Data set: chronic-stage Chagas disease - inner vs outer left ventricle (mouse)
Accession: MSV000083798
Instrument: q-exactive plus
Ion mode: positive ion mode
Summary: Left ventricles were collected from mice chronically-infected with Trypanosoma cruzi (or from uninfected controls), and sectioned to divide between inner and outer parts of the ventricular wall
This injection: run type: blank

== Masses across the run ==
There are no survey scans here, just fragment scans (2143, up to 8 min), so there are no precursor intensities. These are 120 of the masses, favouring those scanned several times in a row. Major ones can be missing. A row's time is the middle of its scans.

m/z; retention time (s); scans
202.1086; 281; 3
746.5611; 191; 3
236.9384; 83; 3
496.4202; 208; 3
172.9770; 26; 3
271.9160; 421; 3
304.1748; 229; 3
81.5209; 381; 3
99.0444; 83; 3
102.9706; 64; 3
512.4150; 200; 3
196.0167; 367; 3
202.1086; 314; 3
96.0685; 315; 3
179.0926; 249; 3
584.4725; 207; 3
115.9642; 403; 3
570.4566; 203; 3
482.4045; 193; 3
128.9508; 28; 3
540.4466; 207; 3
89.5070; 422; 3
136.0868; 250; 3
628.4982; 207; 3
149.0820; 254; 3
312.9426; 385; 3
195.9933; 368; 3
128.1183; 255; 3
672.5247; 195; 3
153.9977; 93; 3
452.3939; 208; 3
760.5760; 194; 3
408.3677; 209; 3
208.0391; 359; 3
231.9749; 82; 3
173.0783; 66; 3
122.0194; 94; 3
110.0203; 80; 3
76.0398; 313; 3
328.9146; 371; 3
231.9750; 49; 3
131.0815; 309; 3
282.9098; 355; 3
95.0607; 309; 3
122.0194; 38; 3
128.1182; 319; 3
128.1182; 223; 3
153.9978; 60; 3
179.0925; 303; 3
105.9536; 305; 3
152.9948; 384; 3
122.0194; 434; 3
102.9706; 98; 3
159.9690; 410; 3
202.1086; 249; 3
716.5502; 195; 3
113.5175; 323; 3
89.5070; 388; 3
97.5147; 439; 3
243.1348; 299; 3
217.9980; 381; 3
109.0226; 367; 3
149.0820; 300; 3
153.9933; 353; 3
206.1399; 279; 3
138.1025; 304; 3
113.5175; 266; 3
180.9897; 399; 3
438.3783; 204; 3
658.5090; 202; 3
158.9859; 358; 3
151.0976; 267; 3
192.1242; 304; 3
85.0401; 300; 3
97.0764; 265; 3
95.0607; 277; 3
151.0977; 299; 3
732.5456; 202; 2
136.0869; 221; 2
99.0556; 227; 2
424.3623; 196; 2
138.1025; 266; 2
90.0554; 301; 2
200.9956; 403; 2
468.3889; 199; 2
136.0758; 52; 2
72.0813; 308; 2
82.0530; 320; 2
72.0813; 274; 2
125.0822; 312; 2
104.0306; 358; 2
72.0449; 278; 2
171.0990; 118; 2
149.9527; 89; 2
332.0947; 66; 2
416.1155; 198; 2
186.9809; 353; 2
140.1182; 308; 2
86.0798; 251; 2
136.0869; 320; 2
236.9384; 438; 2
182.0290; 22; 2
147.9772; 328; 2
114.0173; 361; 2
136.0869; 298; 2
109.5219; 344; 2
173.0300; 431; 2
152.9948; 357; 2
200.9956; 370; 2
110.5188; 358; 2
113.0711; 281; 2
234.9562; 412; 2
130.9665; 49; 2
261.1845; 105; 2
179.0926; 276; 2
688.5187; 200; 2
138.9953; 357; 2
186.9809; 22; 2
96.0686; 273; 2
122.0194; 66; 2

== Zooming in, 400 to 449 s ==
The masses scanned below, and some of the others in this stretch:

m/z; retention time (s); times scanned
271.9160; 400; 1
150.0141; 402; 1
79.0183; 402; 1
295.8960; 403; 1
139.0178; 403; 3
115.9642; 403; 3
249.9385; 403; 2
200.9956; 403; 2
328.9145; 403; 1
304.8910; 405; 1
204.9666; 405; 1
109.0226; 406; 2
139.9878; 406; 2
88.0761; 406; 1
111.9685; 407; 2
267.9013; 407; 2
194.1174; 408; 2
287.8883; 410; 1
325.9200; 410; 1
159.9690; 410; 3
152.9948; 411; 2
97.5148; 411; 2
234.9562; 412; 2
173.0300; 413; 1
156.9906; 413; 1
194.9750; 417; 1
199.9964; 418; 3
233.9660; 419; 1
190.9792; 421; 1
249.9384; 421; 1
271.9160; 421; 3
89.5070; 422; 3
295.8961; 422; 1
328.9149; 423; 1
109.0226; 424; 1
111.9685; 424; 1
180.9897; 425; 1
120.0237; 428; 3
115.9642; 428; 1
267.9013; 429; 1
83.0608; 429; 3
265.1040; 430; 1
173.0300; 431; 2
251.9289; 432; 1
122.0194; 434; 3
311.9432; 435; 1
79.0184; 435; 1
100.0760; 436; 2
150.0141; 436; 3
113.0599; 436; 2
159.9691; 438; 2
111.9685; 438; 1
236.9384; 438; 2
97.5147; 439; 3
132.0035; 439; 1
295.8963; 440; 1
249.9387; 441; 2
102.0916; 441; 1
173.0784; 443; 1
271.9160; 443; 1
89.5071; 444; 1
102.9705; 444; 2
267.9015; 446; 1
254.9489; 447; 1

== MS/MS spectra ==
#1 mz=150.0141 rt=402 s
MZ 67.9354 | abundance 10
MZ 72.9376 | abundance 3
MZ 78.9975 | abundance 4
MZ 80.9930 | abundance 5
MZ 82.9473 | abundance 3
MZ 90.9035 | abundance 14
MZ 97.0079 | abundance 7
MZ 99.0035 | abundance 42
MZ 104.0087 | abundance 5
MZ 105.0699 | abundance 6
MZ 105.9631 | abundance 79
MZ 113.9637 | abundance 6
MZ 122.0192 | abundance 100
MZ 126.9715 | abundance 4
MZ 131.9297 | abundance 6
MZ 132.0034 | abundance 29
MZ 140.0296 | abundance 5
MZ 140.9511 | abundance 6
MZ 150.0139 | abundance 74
Precursor loses H2O to 132.0034, CO to 122.0192.

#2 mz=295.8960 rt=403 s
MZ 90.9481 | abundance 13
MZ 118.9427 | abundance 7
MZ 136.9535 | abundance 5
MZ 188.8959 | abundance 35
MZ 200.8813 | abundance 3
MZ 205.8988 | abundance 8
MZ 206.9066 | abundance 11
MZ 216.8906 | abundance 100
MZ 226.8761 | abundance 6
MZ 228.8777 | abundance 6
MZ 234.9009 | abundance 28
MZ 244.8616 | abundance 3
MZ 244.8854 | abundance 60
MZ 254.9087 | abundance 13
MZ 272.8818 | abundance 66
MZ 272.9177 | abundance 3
Reads as inorganic or metal-containing ion. Estimated probability 0.80.

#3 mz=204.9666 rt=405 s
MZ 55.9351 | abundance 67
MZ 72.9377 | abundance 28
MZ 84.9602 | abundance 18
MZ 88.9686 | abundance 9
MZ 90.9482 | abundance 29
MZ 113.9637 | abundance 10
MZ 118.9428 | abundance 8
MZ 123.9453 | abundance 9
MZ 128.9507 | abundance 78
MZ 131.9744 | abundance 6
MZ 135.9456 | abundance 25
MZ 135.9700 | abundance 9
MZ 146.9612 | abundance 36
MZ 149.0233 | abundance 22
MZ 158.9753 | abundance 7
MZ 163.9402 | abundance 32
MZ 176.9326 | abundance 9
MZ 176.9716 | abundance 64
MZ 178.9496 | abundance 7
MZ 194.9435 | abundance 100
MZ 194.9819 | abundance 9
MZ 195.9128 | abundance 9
Reads as inorganic or metal-containing ion. Estimated probability 0.80.

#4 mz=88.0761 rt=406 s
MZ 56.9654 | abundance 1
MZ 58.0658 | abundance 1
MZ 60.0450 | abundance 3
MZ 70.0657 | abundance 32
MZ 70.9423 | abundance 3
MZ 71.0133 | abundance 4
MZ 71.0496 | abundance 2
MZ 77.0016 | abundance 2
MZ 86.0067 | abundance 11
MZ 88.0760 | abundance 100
Likely formula C4H9NO ([M+H]+, ion C4H10NO+). Estimated probability 0.88.
Assigned peaks:
60.0450: C2H6NO+ (C2H4 lost)
70.0657: C4H8N+ (H2O lost)
71.0496: C4H7O+ (NH3 lost)
88.0760: precursor

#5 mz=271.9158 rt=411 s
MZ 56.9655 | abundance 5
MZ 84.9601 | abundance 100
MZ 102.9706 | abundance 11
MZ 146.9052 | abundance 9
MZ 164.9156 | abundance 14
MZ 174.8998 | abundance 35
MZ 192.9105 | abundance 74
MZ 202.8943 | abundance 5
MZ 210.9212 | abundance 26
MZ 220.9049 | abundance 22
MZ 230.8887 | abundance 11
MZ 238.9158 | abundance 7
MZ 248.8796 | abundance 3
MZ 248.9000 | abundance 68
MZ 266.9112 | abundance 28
Reads as inorganic or metal-containing ion. Estimated probability 0.80.

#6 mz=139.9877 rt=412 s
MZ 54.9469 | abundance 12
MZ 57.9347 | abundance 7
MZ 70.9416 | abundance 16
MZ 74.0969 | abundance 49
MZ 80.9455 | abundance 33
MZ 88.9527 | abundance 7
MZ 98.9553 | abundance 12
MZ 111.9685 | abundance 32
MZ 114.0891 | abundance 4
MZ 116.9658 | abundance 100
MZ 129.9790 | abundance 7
Reads as inorganic or metal-containing ion. Estimated probability 0.80.

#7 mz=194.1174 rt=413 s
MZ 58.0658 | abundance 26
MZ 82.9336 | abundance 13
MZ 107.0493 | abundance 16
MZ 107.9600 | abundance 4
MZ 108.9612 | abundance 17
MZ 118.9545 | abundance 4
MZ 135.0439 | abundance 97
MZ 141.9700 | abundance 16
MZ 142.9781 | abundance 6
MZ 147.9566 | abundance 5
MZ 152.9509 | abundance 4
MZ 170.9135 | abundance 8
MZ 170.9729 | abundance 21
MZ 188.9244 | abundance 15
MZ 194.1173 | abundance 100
Tentative composition C11H16NO2+. The call may need more than this one scan. Estimated probability 0.76.
Assigned peaks:
58.0658: C3H8N+ (C8H8O2 lost)
107.0493: C7H7O+ (C4H9NO lost)
135.0439: C8H7O2+ (C3H9N lost)
194.1173: precursor

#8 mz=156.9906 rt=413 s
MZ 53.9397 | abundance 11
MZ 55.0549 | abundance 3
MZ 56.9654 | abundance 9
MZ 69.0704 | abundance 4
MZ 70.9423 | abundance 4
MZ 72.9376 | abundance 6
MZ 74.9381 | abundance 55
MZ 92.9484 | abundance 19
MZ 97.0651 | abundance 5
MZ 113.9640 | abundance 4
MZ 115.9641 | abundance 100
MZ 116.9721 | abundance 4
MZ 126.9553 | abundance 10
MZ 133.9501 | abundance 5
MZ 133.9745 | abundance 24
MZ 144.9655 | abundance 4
Reads as inorganic or metal-containing ion. Estimated probability 0.80.

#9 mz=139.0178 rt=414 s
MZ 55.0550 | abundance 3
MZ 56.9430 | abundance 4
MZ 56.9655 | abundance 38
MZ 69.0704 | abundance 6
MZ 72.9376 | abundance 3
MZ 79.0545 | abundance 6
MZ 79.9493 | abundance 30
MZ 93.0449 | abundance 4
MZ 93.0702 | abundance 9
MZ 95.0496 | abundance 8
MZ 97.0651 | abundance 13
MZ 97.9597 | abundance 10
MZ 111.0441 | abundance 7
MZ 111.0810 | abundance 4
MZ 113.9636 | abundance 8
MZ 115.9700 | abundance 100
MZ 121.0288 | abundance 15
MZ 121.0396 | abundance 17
Unknown.

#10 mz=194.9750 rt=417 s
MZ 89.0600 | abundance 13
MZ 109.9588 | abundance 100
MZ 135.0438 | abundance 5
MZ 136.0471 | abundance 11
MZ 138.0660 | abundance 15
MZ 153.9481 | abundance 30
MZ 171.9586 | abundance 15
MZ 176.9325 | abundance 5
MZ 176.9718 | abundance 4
No confident match or formula.

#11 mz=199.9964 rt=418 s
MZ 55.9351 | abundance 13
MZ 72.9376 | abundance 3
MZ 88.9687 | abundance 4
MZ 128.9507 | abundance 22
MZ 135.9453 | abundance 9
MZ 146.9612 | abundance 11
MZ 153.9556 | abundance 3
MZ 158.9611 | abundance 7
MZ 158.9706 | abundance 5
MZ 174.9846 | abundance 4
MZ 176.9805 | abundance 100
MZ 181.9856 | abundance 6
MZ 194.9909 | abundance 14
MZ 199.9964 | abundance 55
Reads as inorganic or metal-containing ion. Estimated probability 0.80.

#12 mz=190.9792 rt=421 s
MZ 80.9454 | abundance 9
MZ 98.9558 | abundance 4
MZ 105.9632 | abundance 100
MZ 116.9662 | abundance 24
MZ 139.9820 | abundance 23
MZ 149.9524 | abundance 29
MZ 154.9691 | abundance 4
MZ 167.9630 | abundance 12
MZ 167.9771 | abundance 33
Reads as inorganic or metal-containing ion. Estimated probability 0.80.

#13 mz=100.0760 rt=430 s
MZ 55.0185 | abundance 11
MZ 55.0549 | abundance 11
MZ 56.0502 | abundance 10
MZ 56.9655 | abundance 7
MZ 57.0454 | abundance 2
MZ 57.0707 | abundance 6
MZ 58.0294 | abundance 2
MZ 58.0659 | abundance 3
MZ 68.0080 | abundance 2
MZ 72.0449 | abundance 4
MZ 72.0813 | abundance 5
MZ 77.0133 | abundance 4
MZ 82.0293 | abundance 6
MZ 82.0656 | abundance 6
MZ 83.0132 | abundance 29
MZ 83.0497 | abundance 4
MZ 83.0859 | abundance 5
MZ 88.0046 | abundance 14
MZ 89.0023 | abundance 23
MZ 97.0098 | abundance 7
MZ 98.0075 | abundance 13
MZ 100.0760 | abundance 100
The ion is C5H10NO+.

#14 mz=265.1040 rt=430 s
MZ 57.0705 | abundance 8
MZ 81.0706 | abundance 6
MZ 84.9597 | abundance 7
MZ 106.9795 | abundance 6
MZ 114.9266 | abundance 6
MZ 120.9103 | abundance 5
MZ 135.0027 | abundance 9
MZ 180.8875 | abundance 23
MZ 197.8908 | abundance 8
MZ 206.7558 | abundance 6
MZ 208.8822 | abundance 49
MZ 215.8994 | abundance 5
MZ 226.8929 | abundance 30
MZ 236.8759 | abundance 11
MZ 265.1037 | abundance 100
By mass alone: 81.0706 C6H9+, 57.0705 C4H9+.

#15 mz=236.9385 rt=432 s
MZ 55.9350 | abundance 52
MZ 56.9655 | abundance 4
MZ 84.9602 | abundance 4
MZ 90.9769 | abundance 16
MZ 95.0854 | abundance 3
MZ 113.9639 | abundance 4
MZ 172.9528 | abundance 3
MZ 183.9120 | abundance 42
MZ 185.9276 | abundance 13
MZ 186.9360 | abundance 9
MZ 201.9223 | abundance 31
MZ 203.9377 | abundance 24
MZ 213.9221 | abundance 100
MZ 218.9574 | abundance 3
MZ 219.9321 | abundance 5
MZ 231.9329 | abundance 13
Reads as inorganic or metal-containing ion. Estimated probability 0.80.

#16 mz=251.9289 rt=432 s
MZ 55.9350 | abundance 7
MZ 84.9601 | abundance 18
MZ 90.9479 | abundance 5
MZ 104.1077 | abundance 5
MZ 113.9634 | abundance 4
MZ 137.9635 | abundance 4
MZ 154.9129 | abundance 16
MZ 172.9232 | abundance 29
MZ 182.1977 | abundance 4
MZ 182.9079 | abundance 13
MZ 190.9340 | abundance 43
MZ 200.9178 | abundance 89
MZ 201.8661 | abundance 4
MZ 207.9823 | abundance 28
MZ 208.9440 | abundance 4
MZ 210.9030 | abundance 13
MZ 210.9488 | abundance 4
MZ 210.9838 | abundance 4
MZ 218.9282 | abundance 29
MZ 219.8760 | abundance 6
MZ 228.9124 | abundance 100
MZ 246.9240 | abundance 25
Reads as inorganic or metal-containing ion. Estimated probability 0.80.

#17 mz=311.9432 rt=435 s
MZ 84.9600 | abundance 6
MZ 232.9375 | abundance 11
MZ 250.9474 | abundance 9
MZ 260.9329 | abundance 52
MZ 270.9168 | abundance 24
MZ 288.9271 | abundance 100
Reads as inorganic or metal-containing ion. Estimated probability 0.80.

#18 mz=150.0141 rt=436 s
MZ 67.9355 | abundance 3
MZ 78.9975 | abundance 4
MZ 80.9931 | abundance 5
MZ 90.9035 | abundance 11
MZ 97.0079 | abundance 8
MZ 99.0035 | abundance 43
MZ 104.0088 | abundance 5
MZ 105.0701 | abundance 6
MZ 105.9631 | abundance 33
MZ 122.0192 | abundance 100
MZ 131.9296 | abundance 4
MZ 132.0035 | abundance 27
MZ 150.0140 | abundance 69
Precursor loses H2O to 132.0035, CO to 122.0192.

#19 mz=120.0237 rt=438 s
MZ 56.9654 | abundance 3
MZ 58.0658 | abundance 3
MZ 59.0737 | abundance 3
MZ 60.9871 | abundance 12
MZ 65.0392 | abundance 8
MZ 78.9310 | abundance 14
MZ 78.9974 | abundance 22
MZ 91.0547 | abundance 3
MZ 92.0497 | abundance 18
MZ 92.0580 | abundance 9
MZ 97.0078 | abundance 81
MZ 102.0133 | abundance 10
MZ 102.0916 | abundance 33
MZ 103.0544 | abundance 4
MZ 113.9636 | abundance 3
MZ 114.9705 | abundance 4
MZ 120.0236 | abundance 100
Precursor loses H2O to 102.0133.

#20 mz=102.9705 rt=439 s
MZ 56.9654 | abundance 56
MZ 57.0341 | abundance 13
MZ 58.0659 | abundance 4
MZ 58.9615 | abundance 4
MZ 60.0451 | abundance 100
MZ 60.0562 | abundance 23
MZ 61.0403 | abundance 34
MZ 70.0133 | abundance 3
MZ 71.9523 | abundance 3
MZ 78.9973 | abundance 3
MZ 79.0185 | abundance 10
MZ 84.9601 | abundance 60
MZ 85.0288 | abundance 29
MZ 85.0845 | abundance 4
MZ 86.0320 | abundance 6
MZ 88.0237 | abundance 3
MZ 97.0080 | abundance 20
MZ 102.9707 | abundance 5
Probably not a sample metabolite as such: calcium adduct ion, CaC2H2NNa+. Estimated probability 0.59.

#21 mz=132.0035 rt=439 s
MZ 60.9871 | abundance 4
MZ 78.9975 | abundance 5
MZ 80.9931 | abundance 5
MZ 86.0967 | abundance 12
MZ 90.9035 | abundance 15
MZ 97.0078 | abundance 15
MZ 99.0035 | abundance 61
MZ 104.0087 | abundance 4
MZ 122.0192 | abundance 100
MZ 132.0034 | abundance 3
Probably not a sample metabolite as such: magnesium adduct ion, MgC4H5O2Na+. Estimated probability 0.94.

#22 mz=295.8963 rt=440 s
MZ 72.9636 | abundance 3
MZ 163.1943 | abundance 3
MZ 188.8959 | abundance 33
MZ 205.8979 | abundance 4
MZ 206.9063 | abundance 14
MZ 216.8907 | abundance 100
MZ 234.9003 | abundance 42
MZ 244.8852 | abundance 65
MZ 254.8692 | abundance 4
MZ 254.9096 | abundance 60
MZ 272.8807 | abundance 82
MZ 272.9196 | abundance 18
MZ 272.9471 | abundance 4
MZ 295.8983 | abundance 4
Reads as inorganic or metal-containing ion. Estimated probability 0.80.

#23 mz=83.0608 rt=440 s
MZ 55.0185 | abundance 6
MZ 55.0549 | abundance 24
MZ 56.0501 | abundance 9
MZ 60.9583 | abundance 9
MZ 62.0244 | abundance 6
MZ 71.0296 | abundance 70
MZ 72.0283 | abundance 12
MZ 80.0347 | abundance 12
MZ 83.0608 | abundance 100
Likely formula C4H6N2 ([M+H]+, ion C4H7N2+).

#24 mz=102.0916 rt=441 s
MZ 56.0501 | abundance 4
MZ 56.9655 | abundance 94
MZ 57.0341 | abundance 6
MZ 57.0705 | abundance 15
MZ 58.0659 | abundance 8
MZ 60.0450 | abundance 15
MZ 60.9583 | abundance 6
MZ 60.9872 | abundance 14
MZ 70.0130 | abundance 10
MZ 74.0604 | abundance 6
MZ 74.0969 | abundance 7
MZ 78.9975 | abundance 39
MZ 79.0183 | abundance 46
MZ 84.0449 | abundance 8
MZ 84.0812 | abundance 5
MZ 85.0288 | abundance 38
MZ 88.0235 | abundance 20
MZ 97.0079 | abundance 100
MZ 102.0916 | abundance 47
The ion is C5H12NO+. Much of the strong signal is not assigned to this ion.

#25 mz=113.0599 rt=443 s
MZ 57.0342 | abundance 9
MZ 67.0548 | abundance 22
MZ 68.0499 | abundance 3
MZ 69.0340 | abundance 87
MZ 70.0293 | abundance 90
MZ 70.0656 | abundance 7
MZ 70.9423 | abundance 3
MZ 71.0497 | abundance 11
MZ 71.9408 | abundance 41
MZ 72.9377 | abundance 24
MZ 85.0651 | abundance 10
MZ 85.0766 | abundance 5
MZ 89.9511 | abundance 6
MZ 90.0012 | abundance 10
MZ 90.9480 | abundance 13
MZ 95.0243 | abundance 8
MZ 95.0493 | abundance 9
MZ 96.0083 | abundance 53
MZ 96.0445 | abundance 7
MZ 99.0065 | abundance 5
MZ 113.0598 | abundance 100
Likely formula C6H8O2 ([M+H]+, ion C6H9O2+).

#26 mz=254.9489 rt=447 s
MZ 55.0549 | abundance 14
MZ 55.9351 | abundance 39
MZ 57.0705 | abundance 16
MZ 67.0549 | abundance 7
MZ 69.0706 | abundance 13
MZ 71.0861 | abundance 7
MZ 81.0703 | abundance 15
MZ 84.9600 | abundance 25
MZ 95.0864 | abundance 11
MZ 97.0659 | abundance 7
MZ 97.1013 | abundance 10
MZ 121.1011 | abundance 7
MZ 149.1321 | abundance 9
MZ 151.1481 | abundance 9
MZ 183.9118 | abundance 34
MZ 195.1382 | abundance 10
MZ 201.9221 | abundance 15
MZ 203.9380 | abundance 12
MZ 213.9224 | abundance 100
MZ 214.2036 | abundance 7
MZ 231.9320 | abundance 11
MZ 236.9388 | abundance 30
Probably not a sample metabolite as such: iron adduct ion, FeC7H6N3O2Cl+. Estimated probability 0.65.

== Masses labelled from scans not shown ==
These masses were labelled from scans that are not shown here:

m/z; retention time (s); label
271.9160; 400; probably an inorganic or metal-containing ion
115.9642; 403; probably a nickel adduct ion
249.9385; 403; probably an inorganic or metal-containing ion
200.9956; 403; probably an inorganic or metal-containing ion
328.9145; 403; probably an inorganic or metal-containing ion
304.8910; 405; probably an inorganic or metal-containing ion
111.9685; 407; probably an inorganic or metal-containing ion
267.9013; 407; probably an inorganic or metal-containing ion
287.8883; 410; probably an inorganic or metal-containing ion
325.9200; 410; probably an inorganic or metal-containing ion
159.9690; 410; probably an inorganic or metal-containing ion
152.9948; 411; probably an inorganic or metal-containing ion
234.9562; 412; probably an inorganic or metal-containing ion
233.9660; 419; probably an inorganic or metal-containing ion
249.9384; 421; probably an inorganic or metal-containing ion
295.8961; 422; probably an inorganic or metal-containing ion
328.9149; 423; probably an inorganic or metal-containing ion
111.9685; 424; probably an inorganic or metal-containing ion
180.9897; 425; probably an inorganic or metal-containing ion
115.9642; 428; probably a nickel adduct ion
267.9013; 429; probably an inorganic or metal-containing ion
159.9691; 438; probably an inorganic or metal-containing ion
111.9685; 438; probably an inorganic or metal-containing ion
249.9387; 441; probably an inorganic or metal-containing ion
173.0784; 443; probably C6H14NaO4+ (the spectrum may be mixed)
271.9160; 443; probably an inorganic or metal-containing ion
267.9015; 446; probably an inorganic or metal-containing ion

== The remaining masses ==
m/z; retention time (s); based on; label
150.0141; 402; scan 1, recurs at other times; unknown (perhaps background, or a peak's tail)
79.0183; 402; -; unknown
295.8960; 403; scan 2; probably an inorganic or metal-containing ion
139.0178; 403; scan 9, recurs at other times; unknown (perhaps background, or a peak's tail)
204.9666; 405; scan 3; probably an inorganic or metal-containing ion
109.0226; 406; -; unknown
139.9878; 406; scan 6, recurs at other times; probably an inorganic or metal-containing ion (perhaps background, or a peak's tail)
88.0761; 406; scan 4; probably C4H9NO [M+H]+
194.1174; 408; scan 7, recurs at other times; tentatively C11H16NO2+ (perhaps background, or a peak's tail)
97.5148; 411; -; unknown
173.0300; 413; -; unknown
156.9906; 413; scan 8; probably an inorganic or metal-containing ion
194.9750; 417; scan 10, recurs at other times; unknown (perhaps background, or a peak's tail)
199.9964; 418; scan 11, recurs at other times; probably an inorganic or metal-containing ion (perhaps background, or a peak's tail)
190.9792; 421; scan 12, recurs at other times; probably an inorganic or metal-containing ion (perhaps background, or a peak's tail)
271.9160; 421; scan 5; probably an inorganic or metal-containing ion
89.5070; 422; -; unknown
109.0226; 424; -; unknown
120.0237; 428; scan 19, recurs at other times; unknown (perhaps background, or a peak's tail)
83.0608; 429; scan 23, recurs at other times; probably C4H6N2 [M+H]+ (perhaps background, or a peak's tail)
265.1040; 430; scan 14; unknown
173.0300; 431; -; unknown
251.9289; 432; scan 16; probably an inorganic or metal-containing ion
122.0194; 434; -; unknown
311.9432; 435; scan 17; probably an inorganic or metal-containing ion
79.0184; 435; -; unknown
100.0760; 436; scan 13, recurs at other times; probably C5H10NO+ (perhaps background, or a peak's tail)
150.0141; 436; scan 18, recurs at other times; unknown (perhaps background, or a peak's tail)
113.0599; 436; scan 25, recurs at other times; probably C6H8O2 [M+H]+ (perhaps background, or a peak's tail)
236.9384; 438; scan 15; probably an inorganic or metal-containing ion
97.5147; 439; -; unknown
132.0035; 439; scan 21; probably a magnesium adduct ion
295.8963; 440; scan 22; probably an inorganic or metal-containing ion
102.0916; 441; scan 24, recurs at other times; probably C5H12NO+ (the spectrum may be mixed) (perhaps background, or a peak's tail)
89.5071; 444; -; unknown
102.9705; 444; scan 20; probably a calcium adduct ion
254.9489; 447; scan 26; probably an iron adduct ion